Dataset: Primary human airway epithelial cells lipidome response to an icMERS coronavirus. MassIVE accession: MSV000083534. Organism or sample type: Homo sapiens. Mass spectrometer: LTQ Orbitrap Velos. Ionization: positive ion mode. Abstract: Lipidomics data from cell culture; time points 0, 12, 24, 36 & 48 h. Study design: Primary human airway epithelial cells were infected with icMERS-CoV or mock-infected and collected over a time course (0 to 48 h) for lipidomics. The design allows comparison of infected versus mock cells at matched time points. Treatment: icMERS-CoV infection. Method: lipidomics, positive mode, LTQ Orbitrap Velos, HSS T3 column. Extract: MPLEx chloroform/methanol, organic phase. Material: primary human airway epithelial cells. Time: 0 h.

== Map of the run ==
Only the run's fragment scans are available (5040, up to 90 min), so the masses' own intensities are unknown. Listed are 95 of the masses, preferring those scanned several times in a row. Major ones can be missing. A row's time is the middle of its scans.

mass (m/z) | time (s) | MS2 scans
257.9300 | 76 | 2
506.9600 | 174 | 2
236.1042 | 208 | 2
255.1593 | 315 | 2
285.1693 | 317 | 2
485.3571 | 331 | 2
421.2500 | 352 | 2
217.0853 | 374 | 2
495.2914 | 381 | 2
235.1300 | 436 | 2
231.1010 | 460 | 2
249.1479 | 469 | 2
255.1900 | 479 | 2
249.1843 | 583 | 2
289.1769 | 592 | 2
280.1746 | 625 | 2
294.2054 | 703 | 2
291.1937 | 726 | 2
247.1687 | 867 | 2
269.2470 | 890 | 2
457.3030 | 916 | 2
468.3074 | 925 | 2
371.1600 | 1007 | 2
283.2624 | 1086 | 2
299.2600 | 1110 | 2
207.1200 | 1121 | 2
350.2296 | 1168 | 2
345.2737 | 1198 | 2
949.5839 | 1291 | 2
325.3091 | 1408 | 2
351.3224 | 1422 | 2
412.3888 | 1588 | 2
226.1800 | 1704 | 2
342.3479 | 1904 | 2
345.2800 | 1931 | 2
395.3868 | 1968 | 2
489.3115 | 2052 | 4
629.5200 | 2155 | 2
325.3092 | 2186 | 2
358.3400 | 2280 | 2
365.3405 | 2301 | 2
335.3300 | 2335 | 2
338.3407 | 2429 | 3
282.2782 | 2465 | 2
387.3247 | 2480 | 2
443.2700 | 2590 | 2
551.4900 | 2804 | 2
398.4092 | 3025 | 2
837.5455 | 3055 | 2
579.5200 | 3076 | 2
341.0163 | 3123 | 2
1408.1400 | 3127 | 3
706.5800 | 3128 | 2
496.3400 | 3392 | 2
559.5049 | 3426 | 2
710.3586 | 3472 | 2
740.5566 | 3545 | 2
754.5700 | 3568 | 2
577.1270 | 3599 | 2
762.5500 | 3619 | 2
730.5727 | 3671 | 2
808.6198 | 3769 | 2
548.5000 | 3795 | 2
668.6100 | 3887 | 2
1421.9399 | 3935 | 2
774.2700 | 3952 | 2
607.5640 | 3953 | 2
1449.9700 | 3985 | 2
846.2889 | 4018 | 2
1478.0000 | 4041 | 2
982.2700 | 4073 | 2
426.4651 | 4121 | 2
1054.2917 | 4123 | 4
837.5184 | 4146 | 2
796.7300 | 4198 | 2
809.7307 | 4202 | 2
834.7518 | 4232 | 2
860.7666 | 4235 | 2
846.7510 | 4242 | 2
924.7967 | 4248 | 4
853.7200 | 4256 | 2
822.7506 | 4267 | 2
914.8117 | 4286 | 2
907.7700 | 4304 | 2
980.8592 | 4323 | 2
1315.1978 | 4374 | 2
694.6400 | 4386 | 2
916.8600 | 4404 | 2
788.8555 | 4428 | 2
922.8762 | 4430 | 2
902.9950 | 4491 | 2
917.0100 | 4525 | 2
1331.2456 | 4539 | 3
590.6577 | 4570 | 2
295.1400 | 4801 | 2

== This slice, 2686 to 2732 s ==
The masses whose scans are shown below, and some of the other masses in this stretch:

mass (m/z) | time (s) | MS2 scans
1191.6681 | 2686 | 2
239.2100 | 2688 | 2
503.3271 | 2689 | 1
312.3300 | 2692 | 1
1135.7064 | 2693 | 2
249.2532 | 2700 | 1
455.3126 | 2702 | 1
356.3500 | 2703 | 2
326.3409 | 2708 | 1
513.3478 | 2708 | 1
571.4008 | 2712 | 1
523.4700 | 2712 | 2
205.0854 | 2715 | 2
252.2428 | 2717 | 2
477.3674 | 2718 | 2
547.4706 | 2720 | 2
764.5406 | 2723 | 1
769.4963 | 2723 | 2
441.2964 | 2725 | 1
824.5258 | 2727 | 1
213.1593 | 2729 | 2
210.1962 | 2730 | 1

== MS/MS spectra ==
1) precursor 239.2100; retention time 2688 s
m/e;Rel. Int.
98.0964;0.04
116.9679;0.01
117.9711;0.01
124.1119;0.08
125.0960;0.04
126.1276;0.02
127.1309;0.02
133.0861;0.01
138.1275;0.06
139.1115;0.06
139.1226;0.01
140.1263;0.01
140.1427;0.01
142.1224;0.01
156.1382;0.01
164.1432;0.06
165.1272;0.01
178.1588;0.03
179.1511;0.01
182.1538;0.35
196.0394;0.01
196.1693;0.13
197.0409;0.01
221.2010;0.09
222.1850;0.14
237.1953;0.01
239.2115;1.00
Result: Composition C14H27N2O+; not identified further. (p = 0.95).
Peak assignments:
  m/z 98.0964 C6H12N+
  m/z 124.1119 C8H14N+
  m/z 125.0960 C8H13O+
  m/z 126.1276 C8H16N+
  m/z 138.1275 C9H16N+
  m/z 139.1115 C9H15O+
  m/z 164.1432 C11H18N+
  m/z 178.1588 C12H20N+
  m/z 182.1538 C11H20NO+
  m/z 196.1693 C12H22NO+
  m/z 221.2010 C14H25N2+
  m/z 222.1850 C14H24NO+
  m/z 239.2115 C14H27N2O+ (precursor)

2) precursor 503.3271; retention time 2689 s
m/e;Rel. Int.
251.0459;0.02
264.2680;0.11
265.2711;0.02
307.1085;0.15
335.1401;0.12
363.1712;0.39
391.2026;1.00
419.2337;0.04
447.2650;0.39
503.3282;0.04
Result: [M+H]+ of C30H47O4P; a weak lead is bis(2,4-ditert-butylphenyl) ethyl phosphate, CCOP(=O)(Oc1ccc(C(C)(C)C)cc1C(C)(C)C)Oc1ccc(C(C)(C)C)cc1C(C)(C)C or something close to it. (p = 0.51). Likely class: Organic phosphoric acids and derivatives.
Peak assignments:
  m/z 307.1085 C16H20O4P+
  m/z 335.1401 C18H24O4P+
  m/z 363.1712 C20H28O4P+
  m/z 391.2026 C22H32O4P+
  m/z 447.2650 C26H40O4P+
  m/z 503.3282 C30H48O4P+ (precursor)
Ranked candidates for C30H47O4P [M+H]+:
  0.38 bis(2,4-ditert-butylphenyl) ethyl phosphate, CCOP(=O)(Oc1ccc(C(C)(C)C)cc1C(C)(C)C)Oc1ccc(C(C)(C)C)cc1C(C)(C)C
  0.62 none of these

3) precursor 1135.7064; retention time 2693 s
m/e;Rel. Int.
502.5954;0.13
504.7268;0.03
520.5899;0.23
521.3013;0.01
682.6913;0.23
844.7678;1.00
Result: Tentative composition C57H103N2O20+. A better scan would help confirm this.

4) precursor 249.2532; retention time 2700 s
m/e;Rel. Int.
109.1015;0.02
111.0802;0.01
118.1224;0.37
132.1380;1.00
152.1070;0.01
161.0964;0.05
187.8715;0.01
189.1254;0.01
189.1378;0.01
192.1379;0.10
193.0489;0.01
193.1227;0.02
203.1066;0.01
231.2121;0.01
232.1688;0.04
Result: Fragments with one fitting formula: 132.1380 C7H18NO+, 118.1224 C6H16NO+. No confident formula. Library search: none.

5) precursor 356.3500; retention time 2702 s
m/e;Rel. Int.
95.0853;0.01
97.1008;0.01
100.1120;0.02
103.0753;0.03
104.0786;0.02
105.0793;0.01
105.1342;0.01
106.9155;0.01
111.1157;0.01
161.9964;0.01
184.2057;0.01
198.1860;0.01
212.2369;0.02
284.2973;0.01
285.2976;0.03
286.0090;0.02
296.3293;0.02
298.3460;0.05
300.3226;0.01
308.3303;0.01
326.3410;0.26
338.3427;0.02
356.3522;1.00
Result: Ion C22H46NO2+, likely [M+H]+ of C22H45NO2; structure open. (p = 0.95).
Peak assignments:
  m/z 100.1120 C6H14N+
  m/z 103.0753 C5H11O2+
  m/z 184.2057 C12H26N+
  m/z 212.2369 C14H30N+
  m/z 298.3460 C20H44N+
  m/z 308.3303 C21H42N+
  m/z 326.3410 C21H44NO+
  m/z 338.3427 C22H44NO+
  m/z 356.3522 C22H46NO2+ (precursor)

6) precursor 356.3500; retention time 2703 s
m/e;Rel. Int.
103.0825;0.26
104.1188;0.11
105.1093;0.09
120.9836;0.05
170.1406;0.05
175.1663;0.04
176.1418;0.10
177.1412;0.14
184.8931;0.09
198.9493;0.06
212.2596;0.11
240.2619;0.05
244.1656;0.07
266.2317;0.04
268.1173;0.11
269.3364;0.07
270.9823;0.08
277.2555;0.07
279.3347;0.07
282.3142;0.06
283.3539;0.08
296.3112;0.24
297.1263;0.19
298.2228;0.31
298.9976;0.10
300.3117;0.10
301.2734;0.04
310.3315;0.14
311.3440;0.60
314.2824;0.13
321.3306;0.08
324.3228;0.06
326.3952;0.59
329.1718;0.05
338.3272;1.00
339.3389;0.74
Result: Composition C22H46NO2+; not identified further. A better scan would help confirm this. Some main peaks are unassigned, so the spectrum may be mixed.

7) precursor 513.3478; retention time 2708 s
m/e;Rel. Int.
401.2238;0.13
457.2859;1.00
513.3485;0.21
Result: Tentative composition C32H50O3P+. (p = 0.72).
Peak assignments:
  m/z 401.2238 C24H34O3P+
  m/z 457.2859 C28H42O3P+
  m/z 513.3485 C32H50O3P+ (precursor)
Ranked candidates for C32H49O3P [M+H]+:
  0.12 CC(C)COp1oc2c(C(C)(C)C)cc(C(C)(C)C)cc2c2cc(C(C)(C)C)cc(C(C)(C)C)c2o1
  0.08 CCCCOp1oc2c(C(C)(C)C)cc(C(C)(C)C)cc2c2cc(C(C)(C)C)cc(C(C)(C)C)c2o1 (in silico)
  0.04 CC(C)COp1oc2c(CC(C)C)cc(CC(C)C)cc2c2cc(CC(C)C)cc(CC(C)C)c2o1
  0.76 none of these

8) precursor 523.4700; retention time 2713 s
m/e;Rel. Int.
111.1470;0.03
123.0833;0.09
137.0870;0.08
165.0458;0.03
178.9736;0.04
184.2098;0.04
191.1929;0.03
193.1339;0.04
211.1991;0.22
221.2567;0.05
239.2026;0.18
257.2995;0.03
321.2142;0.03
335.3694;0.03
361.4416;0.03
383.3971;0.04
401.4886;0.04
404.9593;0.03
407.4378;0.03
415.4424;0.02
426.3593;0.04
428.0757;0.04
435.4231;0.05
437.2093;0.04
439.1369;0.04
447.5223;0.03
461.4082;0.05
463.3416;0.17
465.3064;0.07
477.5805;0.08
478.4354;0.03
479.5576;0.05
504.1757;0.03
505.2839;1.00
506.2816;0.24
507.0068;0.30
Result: Composition C33H63O4+; not identified further. A better scan would help confirm this. Some main peaks are unassigned, so the spectrum may be mixed.

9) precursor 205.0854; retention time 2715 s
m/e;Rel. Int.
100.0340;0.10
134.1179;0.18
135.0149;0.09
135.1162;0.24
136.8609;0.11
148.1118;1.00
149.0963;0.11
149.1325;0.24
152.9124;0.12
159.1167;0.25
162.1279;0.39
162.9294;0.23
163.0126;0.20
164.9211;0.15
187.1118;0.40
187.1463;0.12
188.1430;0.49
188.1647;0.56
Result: Fragments with one fitting formula: 149.0963 C10H13O+. No confident formula. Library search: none.

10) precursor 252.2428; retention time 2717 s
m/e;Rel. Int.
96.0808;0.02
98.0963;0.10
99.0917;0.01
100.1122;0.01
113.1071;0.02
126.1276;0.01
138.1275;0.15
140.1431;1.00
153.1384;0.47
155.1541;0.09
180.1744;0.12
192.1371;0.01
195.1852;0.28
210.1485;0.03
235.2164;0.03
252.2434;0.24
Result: Ion C15H30N3+, likely [M+H]+ of C15H29N3; structure open. (p = 0.98).
Peak assignments:
  m/z 98.0963 C6H12N+
  m/z 138.1275 C9H16N+
  m/z 140.1431 C9H18N+
  m/z 153.1384 C9H17N2+
  m/z 155.1541 C9H19N2+
  m/z 180.1744 C12H22N+
  m/z 195.1852 C12H23N2+
  m/z 252.2434 C15H30N3+ (precursor)

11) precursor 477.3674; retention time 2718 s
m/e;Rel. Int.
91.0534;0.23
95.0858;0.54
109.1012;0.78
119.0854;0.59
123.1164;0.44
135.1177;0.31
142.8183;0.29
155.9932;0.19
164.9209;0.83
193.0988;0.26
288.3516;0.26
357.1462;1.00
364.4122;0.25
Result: Fragments with one fitting formula: 123.1164 C9H15+, 119.0854 C9H11+, 109.1012 C8H13+, 95.0858 C7H11+, 91.0534 C7H7+. Often a marker: 91.0534 (benzyl or tropylium); isomers are possible. No confident formula. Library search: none.

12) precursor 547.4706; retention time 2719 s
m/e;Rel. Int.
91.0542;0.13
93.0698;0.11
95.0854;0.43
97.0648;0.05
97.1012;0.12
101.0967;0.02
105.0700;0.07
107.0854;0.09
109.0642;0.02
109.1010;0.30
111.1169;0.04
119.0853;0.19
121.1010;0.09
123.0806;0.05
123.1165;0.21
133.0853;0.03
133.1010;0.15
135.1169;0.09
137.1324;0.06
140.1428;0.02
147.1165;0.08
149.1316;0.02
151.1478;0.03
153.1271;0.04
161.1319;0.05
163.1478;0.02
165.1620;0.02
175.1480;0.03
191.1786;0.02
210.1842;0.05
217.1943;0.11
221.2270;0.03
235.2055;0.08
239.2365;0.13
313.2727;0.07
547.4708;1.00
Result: Composition C35H63O4+; not identified further. (p = 0.93). Likely class: Glycerolipids.
Peak assignments:
  m/z 91.0542 C7H7+
  m/z 93.0698 C7H9+
  m/z 95.0854 C7H11+
  m/z 97.0648 C6H9O+
  m/z 97.1012 C7H13+
  m/z 105.0700 C8H9+
  m/z 107.0854 C8H11+
  m/z 109.0642 C7H9O+
  m/z 109.1010 C8H13+
  m/z 111.1169 C8H15+
  m/z 119.0853 C9H11+
  m/z 121.1010 C9H13+
  m/z 123.0806 C8H11O+
  m/z 123.1165 C9H15+
  m/z 133.1010 C10H13+
  m/z 135.1169 C10H15+
  m/z 137.1324 C10H17+
  m/z 147.1165 C11H15+
  m/z 149.1316 C11H17+
  m/z 151.1478 C11H19+
  m/z 153.1271 C10H17O+
  m/z 161.1319 C12H17+
  m/z 163.1478 C12H19+
  m/z 175.1480 C13H19+
  m/z 191.1786 C14H23+
  m/z 217.1943 C16H25+
  m/z 221.2270 C16H29+
  m/z 235.2055 C16H27O+
  m/z 239.2365 C16H31O+
  m/z 313.2727 C19H37O3+
  m/z 547.4708 C35H63O4+ (precursor)

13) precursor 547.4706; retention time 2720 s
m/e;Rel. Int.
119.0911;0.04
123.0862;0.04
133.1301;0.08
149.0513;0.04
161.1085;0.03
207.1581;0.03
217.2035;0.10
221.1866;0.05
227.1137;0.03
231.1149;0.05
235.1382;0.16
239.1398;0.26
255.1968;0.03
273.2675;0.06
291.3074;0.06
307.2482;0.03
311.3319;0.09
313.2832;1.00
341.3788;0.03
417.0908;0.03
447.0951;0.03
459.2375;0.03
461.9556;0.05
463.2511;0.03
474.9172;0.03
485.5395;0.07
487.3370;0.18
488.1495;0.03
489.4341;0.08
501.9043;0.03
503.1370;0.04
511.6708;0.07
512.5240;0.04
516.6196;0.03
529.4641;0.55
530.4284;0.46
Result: Composition C35H63O4+; not identified further. A better scan would help confirm this. Some main peaks are unassigned, so the spectrum may be mixed.

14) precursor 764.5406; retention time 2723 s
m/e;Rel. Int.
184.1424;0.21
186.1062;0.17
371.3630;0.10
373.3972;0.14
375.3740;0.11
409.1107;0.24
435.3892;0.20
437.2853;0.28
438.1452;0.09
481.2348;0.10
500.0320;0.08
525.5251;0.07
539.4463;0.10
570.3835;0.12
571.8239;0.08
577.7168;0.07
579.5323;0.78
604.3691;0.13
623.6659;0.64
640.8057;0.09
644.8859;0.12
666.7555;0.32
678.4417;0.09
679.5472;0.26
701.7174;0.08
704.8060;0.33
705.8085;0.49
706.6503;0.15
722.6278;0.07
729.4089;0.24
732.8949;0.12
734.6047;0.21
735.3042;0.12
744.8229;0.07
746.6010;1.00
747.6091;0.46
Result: Level 3: PS 34:0 | C40H78NO10P | [M+H]+.
Peak assignments:
  m/z 525.5251 C34H69O3+
  m/z 579.5323 C37H71O4+

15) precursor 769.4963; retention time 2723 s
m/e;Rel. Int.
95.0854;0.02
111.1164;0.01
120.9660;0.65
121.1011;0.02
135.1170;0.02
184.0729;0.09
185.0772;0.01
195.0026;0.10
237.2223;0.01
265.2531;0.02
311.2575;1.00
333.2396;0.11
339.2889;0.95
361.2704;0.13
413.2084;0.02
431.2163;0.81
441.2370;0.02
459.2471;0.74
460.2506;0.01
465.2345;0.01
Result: Tentative composition C40H75NaO10P+. (p = 0.69). Likely class: Glycerophospholipids.
Peak assignments:
  m/z 195.0026 C3H9NaO6P+
  m/z 311.2575 C19H35O3+
  m/z 333.2396 C19H34NaO3+
  m/z 339.2889 C21H39O3+
  m/z 361.2704 C21H38NaO3+
  m/z 431.2163 C19H37NaO7P+
  m/z 459.2471 C21H41NaO7P+

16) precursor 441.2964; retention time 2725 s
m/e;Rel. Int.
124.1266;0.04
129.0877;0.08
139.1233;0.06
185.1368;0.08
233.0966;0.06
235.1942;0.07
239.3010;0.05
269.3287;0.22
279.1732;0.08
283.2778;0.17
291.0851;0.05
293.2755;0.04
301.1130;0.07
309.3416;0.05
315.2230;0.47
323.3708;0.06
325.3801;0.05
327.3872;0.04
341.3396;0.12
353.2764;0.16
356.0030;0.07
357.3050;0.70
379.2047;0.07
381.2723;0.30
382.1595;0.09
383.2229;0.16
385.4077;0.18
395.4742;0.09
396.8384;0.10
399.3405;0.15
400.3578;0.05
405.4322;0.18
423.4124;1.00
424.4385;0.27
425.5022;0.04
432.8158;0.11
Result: Tentative composition C26H42NaO4+. This ion alone may not settle the call.

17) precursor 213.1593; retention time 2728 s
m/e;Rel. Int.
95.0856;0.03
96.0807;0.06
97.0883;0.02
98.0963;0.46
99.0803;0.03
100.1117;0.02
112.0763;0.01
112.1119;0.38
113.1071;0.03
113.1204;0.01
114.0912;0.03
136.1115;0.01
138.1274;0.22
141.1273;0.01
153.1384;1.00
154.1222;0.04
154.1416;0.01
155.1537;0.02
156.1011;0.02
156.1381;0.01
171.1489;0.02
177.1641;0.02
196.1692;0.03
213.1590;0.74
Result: Ion C11H21N2O2+, likely [M+H]+ of C11H20N2O2; structure open. (p = 0.90).
Peak assignments:
  m/z 96.0807 C6H10N+
  m/z 98.0963 C6H12N+
  m/z 112.1119 C7H14N+
  m/z 138.1274 C9H16N+
  m/z 153.1384 C9H17N2+
  m/z 213.1590 C11H21N2O2+ (precursor)

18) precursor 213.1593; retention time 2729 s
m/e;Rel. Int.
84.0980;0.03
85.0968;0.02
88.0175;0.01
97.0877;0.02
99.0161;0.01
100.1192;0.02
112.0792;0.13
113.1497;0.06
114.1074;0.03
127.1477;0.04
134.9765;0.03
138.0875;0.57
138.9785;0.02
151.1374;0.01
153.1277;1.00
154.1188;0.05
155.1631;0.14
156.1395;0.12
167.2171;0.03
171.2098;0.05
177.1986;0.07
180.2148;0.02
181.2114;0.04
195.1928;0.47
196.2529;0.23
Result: Tentative composition C11H21N2O2+. Some main peaks are unassigned, so the spectrum may be mixed.

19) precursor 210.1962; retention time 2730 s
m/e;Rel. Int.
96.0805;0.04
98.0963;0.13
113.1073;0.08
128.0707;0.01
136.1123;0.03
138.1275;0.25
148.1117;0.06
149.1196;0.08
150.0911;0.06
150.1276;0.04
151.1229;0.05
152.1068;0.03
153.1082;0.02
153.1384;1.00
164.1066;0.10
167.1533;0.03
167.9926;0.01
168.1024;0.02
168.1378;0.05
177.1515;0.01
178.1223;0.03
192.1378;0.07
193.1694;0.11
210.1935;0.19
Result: Ion C12H24N3+, likely [M+H]+ of C12H23N3; structure open. (p = 0.85).
Peak assignments:
  m/z 98.0963 C6H12N+
  m/z 113.1073 C6H13N2+
  m/z 138.1275 C9H16N+
  m/z 151.1229 C9H15N2+
  m/z 153.1384 C9H17N2+
  m/z 193.1694 C12H21N2+

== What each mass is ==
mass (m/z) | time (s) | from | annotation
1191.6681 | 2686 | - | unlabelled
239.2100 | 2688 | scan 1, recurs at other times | C14H27N2O+ (perhaps background, or a peak's tail)
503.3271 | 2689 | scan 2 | tentatively bis(2,4-ditert-butylphenyl) ethyl phosphate or an isomer, C30H47O4P [M+H]+, usually a lab contaminant
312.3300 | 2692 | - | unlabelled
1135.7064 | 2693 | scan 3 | tentatively C57H103N2O20+
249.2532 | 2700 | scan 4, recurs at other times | unlabelled (perhaps background, or a peak's tail)
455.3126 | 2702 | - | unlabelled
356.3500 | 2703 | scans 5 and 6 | probably C22H45NO2 [M+H]+
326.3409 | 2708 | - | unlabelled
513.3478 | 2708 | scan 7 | tentatively C32H50O3P+
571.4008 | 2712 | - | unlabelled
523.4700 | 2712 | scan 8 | probably C33H63O4+ (the spectrum may be mixed)
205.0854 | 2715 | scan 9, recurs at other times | unlabelled (perhaps background, or a peak's tail)
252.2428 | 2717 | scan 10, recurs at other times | probably C15H29N3 [M+H]+ (perhaps background, or a peak's tail)
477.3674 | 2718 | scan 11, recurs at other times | unlabelled (perhaps background, or a peak's tail)
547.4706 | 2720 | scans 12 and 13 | C35H63O4+
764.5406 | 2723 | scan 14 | PS 34:0, C40H78NO10P [M+H]+
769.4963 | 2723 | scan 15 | tentatively C40H75NaO10P+
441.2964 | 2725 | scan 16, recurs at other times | tentatively C26H42NaO4+ (perhaps background, or a peak's tail)
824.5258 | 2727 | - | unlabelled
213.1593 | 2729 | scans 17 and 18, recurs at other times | probably C11H20N2O2 [M+H]+ (perhaps background, or a peak's tail)
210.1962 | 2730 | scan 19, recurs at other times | probably C12H23N3 [M+H]+ (perhaps background, or a peak's tail)